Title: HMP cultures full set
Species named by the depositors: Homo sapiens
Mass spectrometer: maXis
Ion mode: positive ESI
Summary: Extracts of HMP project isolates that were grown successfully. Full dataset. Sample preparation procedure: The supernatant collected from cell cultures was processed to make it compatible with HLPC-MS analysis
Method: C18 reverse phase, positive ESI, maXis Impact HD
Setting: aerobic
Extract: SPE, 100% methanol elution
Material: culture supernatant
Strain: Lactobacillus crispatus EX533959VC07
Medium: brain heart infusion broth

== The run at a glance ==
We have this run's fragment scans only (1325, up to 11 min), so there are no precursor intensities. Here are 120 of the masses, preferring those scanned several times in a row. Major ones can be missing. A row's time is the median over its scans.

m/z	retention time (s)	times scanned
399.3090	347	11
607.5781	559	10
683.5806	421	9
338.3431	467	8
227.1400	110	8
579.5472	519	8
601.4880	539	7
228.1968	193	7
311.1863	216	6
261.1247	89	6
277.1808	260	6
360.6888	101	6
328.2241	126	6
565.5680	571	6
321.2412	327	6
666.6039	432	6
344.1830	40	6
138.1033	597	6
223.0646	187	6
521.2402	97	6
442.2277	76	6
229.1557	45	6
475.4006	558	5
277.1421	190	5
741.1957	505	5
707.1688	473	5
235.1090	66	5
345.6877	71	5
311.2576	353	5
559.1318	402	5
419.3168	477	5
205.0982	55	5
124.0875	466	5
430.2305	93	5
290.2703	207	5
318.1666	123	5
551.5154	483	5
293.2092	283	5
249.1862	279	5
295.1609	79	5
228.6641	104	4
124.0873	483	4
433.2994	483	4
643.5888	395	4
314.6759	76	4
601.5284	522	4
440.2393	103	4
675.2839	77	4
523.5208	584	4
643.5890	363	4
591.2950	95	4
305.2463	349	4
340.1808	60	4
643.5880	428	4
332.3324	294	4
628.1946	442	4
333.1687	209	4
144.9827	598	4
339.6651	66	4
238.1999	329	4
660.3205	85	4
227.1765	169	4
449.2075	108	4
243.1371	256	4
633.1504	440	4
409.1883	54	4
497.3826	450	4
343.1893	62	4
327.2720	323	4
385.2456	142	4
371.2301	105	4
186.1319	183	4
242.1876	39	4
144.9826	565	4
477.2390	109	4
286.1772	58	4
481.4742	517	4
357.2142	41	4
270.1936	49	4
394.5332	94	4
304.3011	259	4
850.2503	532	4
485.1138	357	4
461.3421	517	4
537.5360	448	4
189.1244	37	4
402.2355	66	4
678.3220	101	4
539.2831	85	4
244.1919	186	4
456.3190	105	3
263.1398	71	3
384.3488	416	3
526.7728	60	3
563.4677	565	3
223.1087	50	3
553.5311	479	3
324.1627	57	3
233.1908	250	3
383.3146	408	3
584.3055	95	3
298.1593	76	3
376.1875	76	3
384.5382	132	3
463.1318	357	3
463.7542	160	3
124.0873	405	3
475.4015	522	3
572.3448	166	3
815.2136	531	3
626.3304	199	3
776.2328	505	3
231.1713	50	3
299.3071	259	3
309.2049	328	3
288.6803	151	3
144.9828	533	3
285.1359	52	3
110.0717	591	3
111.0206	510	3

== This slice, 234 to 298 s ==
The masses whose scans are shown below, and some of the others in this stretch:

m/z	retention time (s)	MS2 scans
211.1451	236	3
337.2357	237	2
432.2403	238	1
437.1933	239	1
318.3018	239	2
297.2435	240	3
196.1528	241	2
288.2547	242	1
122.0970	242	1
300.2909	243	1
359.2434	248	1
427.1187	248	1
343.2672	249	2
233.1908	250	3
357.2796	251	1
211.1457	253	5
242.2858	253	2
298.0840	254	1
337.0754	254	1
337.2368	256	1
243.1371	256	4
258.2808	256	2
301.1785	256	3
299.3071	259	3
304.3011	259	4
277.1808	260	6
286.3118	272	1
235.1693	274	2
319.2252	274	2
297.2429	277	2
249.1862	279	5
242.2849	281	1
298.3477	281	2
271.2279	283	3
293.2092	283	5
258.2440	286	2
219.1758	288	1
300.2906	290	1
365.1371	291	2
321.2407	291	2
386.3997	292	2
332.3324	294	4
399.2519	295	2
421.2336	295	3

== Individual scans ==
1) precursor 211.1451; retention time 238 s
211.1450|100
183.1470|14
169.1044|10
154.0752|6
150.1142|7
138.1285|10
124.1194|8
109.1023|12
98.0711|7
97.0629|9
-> Ion formula probably C11H19N2O2+.

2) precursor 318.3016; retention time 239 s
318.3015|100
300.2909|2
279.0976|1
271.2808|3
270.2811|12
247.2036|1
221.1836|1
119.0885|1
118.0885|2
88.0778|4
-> Composition C18H40NO3+; not identified further.

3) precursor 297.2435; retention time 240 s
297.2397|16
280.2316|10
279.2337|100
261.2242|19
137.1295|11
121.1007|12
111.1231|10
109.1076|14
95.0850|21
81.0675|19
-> Composition C18H33O3+; not identified further.

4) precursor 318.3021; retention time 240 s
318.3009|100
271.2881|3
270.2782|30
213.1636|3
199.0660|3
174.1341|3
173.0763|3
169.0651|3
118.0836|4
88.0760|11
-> Assigned ions: 270.2782 C17H36NO+, 88.0760 C4H10NO+. Ion formula probably C18H40NO3+.

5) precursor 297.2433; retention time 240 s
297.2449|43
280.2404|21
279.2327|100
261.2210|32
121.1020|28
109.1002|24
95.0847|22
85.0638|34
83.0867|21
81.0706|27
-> Composition C18H33O3+; not identified further.

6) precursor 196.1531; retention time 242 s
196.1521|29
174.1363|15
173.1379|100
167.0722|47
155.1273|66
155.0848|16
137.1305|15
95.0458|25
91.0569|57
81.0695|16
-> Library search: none. Formula: undetermined.

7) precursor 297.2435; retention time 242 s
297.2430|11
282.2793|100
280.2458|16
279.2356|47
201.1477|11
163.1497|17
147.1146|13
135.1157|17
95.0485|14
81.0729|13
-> Composition C18H33O3+; not identified further. Some main peaks are unassigned, so the spectrum may be mixed.

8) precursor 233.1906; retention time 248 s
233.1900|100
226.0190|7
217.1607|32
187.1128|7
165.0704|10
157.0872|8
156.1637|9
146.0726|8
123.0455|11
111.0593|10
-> Composition C16H25O+; not identified further. A better scan would help confirm this.

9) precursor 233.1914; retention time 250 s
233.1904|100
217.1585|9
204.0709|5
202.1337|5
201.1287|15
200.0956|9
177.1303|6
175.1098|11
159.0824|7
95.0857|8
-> Composition C16H25O+; not identified further. A better scan would help confirm this.

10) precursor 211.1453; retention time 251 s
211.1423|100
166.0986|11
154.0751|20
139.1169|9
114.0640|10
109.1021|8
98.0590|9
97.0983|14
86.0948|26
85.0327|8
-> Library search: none. Formula: undetermined. Small ions: 109.1021 C8H13+.

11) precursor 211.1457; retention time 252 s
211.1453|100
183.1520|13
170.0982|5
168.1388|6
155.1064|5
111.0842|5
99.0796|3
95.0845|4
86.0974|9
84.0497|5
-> Ion formula probably C11H19N2O2+.

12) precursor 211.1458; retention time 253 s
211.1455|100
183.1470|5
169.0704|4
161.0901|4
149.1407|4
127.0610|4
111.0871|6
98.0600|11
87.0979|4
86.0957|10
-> Composition C11H19N2O2+; not identified further. A better scan would help confirm this.

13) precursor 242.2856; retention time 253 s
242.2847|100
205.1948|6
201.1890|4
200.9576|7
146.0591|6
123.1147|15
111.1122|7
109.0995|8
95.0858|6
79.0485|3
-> Ion formula probably C16H36N+.

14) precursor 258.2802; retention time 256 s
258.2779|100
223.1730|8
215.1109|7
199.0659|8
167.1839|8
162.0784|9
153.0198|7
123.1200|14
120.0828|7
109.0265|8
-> Ion formula probably C16H36NO+.

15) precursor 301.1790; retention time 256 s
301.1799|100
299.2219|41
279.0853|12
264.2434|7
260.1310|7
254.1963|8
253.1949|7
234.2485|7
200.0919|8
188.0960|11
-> Ion formula probably C17H26NaO3+. This ion alone may not settle the call.

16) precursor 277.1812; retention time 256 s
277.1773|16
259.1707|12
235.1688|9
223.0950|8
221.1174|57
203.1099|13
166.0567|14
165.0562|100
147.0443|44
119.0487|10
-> Tentatively 3,5-Di-tert-butyl-4-hydroxycinnamic acid, (E)-, CC(C)(C)c1cc(C=CC(=O)O)cc(C(C)(C)C)c1O (C17H24O3, [M+H]+).
Structure candidates for C17H24O3 [M+H]+, most likely first:
  3,5-Di-tert-butyl-4-hydroxycinnamic acid, (E)-, CC(C)(C)c1cc(C=CC(=O)O)cc(C(C)(C)C)c1O, p=0.63
  3-(2,3-ditert-butyl-4-hydroxyphenyl)prop-2-enoic acid, CC(C)(C)c1c(O)ccc(C=CC(=O)O)c1C(C)(C)C, p=0.04
  not listed, p=0.33

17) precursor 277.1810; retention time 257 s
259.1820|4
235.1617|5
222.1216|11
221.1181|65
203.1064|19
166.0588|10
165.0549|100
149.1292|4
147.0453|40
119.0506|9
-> Tentatively 3,5-Di-tert-butyl-4-hydroxycinnamic acid, (E)-, CC(C)(C)c1cc(C=CC(=O)O)cc(C(C)(C)C)c1O (C17H24O3, [M+H]+). Class: Cinnamic acids and derivatives.
Structure candidates for C17H24O3 [M+H]+, most likely first:
  3,5-Di-tert-butyl-4-hydroxycinnamic acid, (E)-, CC(C)(C)c1cc(C=CC(=O)O)cc(C(C)(C)C)c1O, p=0.67
  6,8-ditert-butyl-2-hydroxy-2,3-dihydrochromen-4-one, CC(C)(C)c1cc2c(c(C(C)(C)C)c1)OC(O)CC2=O, p=0.04
  not listed, p=0.29

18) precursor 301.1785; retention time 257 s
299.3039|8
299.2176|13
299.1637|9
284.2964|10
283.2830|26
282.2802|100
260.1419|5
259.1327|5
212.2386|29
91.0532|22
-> Ion formula probably C17H26NaO3+. Some main peaks are unassigned, so the spectrum may be mixed.

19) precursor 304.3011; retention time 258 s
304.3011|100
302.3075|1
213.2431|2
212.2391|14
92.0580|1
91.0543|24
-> Assigned product ions: 212.2391 C14H30N+, 91.0543 C7H7+. [M]+ of C21H38N: Benzododecinium, CCCCCCCCCCCC[N+](C)(C)Cc1ccccc1, or an isomer much like it.
Structure candidates for C21H38N [M]+, most likely first:
  Benzododecinium, CCCCCCCCCCCC[N+](C)(C)Cc1ccccc1, p=0.47
  not listed, p=0.53

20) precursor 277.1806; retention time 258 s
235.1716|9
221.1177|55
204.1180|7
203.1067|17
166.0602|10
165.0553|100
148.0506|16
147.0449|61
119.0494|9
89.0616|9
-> Assigned product ions: 165.0553 C9H9O3+, 147.0449 C9H7O2+. Tentatively 3,5-Di-tert-butyl-4-hydroxycinnamic acid, (E)-, CC(C)(C)c1cc(C=CC(=O)O)cc(C(C)(C)C)c1O (C17H24O3, [M+H]+). Class: Cinnamic acids and derivatives.
Structure candidates for C17H24O3 [M+H]+, most likely first:
  3,5-Di-tert-butyl-4-hydroxycinnamic acid, (E)-, CC(C)(C)c1cc(C=CC(=O)O)cc(C(C)(C)C)c1O, p=0.66
  6,8-ditert-butyl-2-hydroxy-2,3-dihydrochromen-4-one, CC(C)(C)c1cc2c(c(C(C)(C)C)c1)OC(O)CC2=O, p=0.04
  not listed, p=0.30

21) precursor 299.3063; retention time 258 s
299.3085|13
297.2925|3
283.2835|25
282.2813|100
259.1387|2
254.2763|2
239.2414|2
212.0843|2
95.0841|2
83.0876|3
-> Ion formula probably C18H39N2O+. This spectrum alone may not be enough to confirm it.

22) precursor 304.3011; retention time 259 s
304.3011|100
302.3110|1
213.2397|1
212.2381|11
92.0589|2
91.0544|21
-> Assigned ions: 212.2381 C14H30N+, 91.0544 C7H7+. [M]+ of C21H38N: Benzododecinium, CCCCCCCCCCCC[N+](C)(C)Cc1ccccc1, or an isomer much like it.
Structure candidates for C21H38N [M]+, most likely first:
  Benzododecinium, CCCCCCCCCCCC[N+](C)(C)Cc1ccccc1, p=0.47
  not listed, p=0.53

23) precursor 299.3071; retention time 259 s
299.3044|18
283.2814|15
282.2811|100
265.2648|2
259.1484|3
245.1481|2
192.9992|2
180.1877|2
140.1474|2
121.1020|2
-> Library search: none. Ranked ion formulas (unconfirmed): C18H39N2O+ 0.77. Top candidate: [M+H]+ of C18H38N2O. Losses from the precursor: NH3 to 282.2811.

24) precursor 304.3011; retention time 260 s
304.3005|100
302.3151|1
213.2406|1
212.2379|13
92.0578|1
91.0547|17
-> [M]+ of C21H38N: Benzododecinium, CCCCCCCCCCCC[N+](C)(C)Cc1ccccc1, or an isomer much like it.
Structure candidates for C21H38N [M]+, most likely first:
  Benzododecinium, CCCCCCCCCCCC[N+](C)(C)Cc1ccccc1, p=0.48
  not listed, p=0.52

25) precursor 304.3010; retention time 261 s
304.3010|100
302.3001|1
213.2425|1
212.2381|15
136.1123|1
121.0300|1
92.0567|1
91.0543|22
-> Peaks explained: 212.2381 C14H30N+, 91.0543 C7H7+. [M]+ of C21H38N: Benzododecinium, CCCCCCCCCCCC[N+](C)(C)Cc1ccccc1, or an isomer much like it.
Structure candidates for C21H38N [M]+, most likely first:
  Benzododecinium, CCCCCCCCCCCC[N+](C)(C)Cc1ccccc1, p=0.47
  not listed, p=0.53

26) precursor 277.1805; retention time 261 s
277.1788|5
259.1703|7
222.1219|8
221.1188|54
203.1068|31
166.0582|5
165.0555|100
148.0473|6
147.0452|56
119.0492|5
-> Fragments: 165.0555 C9H9O3+, 147.0452 C9H7O2+. Composition C17H25O3+; not identified further.

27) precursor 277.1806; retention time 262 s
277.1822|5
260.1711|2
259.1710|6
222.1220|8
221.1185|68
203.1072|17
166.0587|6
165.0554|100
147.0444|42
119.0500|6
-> Assigned ions: 259.1710 C17H23O2+, 221.1185 C13H17O3+, 203.1072 C13H15O2+, 165.0554 C9H9O3+, 147.0444 C9H7O2+, 119.0500 C8H7O+. Composition C17H25O3+; not identified further.

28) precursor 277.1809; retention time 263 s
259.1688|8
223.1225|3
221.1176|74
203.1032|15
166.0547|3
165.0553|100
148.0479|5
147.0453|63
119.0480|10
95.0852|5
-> Assigned product ions: 259.1688 C17H23O2+, 221.1176 C13H17O3+, 165.0553 C9H9O3+, 147.0453 C9H7O2+, 95.0852 C7H11+. Composition C17H25O3+; not identified further. Class: Cinnamic acids and derivatives.

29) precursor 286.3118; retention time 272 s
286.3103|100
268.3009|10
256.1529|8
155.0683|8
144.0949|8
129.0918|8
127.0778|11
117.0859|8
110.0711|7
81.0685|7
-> Ion formula probably C18H40NO+.

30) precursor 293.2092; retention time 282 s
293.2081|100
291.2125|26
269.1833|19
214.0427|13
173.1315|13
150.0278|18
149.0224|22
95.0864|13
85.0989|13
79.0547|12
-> Ion formula probably C16H30NaO3+. This ion alone may not settle the call.

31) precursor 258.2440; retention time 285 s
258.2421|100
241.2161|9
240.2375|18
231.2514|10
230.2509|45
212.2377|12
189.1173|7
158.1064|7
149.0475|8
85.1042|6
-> Likely formula C15H31NO2 ([M+H]+, ion C15H32NO2+).

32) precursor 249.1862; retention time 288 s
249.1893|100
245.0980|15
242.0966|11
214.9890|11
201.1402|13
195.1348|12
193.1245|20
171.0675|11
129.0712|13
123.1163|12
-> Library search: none. Formula: undetermined. Losses from the precursor: C4H8 to 193.1245.

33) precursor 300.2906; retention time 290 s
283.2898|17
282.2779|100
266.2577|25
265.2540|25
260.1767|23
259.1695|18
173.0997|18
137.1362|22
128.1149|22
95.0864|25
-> Composition C18H38NO2+; not identified further. Some main peaks are unassigned, so the spectrum may be mixed.

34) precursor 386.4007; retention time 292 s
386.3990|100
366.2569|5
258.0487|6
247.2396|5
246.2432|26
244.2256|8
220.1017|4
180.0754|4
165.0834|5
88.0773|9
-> Ion formula probably C24H52NO2+.

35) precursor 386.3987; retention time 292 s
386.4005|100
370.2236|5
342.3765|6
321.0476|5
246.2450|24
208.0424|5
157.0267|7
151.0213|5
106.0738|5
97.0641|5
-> Ion formula probably C24H52NO2+. A better scan would help confirm this.

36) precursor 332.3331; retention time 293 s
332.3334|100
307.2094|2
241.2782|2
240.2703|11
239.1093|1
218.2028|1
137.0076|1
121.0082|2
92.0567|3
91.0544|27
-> Assigned product ions: 240.2703 C16H34N+, 91.0544 C7H7+. [M]+ of C23H42N; a weak lead is Benzyl-dimethyl-tetradecylammonium, CCCCCCCCCCCCCC[N+](C)(C)Cc1ccccc1 or something close to it.

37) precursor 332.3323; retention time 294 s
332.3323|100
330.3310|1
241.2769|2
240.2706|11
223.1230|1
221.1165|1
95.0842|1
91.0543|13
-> [M]+ of C23H42N: Benzyl-dimethyl-tetradecylammonium, CCCCCCCCCCCCCC[N+](C)(C)Cc1ccccc1, or an isomer much like it.

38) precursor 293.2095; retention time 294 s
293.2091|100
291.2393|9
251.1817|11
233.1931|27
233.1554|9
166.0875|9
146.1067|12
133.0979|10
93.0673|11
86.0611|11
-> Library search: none. Formula: undetermined. Small ions: 86.0611 C4H8NO+.

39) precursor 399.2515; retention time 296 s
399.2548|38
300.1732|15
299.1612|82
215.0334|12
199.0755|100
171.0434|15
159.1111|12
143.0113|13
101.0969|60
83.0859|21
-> Level 3: C18H39O7P | [M+H]+ | Tri(butoxyethyl)phosphate or isomer | CCCCOCCOP(=O)(OCCOCCCC)OCCOCCCC

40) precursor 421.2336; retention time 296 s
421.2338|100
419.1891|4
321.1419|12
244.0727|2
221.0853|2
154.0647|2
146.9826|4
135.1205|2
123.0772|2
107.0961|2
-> Elutes with scan 39, and together they fit one molecule, C18H39O7P, as [M+H]+ there and [M+Na]+ here. The ion is then C18H39NaO7P+.

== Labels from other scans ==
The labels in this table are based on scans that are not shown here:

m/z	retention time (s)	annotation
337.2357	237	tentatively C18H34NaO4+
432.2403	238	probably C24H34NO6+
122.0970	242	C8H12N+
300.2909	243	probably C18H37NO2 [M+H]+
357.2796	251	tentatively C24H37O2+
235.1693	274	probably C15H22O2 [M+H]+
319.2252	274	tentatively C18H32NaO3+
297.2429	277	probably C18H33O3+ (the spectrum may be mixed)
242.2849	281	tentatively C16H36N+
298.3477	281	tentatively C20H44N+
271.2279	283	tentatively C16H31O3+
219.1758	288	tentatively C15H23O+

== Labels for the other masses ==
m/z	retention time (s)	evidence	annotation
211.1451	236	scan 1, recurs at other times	tentatively C11H19N2O2+ (perhaps background, or a peak's tail)
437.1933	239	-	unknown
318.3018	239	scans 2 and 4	C18H40NO3+
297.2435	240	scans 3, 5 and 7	C18H33O3+
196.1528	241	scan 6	unknown
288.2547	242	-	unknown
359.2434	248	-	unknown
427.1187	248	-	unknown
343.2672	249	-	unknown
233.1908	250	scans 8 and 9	probably C16H25O+
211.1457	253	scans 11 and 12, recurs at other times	tentatively C11H19N2O2+ (perhaps background, or a peak's tail)
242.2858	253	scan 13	tentatively C16H36N+
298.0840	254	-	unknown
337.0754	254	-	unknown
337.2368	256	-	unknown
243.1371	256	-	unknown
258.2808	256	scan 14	tentatively C16H36NO+
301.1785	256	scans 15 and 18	tentatively C17H26NaO3+
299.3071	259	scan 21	tentatively C18H39N2O+
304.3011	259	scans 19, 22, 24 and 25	Benzododecinium or an isomer, C21H38N [M]+, usually a lab contaminant
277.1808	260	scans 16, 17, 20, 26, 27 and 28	tentatively 3,5-Di-tert-butyl-4-hydroxycinnamic acid, (E)-, C17H24O3 [M+H]+, usually a lab contaminant
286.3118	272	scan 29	tentatively C18H40NO+
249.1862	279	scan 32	unknown
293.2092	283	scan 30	tentatively C16H30NaO3+
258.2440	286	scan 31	probably C15H31NO2 [M+H]+
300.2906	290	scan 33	probably C18H38NO2+ (the spectrum may be mixed)
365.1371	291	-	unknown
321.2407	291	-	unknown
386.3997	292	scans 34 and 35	tentatively C24H52NO2+
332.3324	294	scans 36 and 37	Benzyl-dimethyl-tetradecylammonium or an isomer, C23H42N [M]+, usually a lab contaminant
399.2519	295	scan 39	tentatively Tri(butoxyethyl)phosphate or an isomer, C18H39O7P [M+H]+, usually a lab contaminant
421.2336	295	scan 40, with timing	probably [M+Na]+ of the molecule that gives 399.2519 (tentatively Tri(butoxyethyl)phosphate or an isomer), usually a lab contaminant

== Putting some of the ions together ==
- At 295 s, 2 masses probably come from one molecule, tentatively Tri(butoxyethyl)phosphate or an isomer (C18H39O7P), usually a lab contaminant: 399.2519 [M+H]+ and 421.2336 [M+Na]+.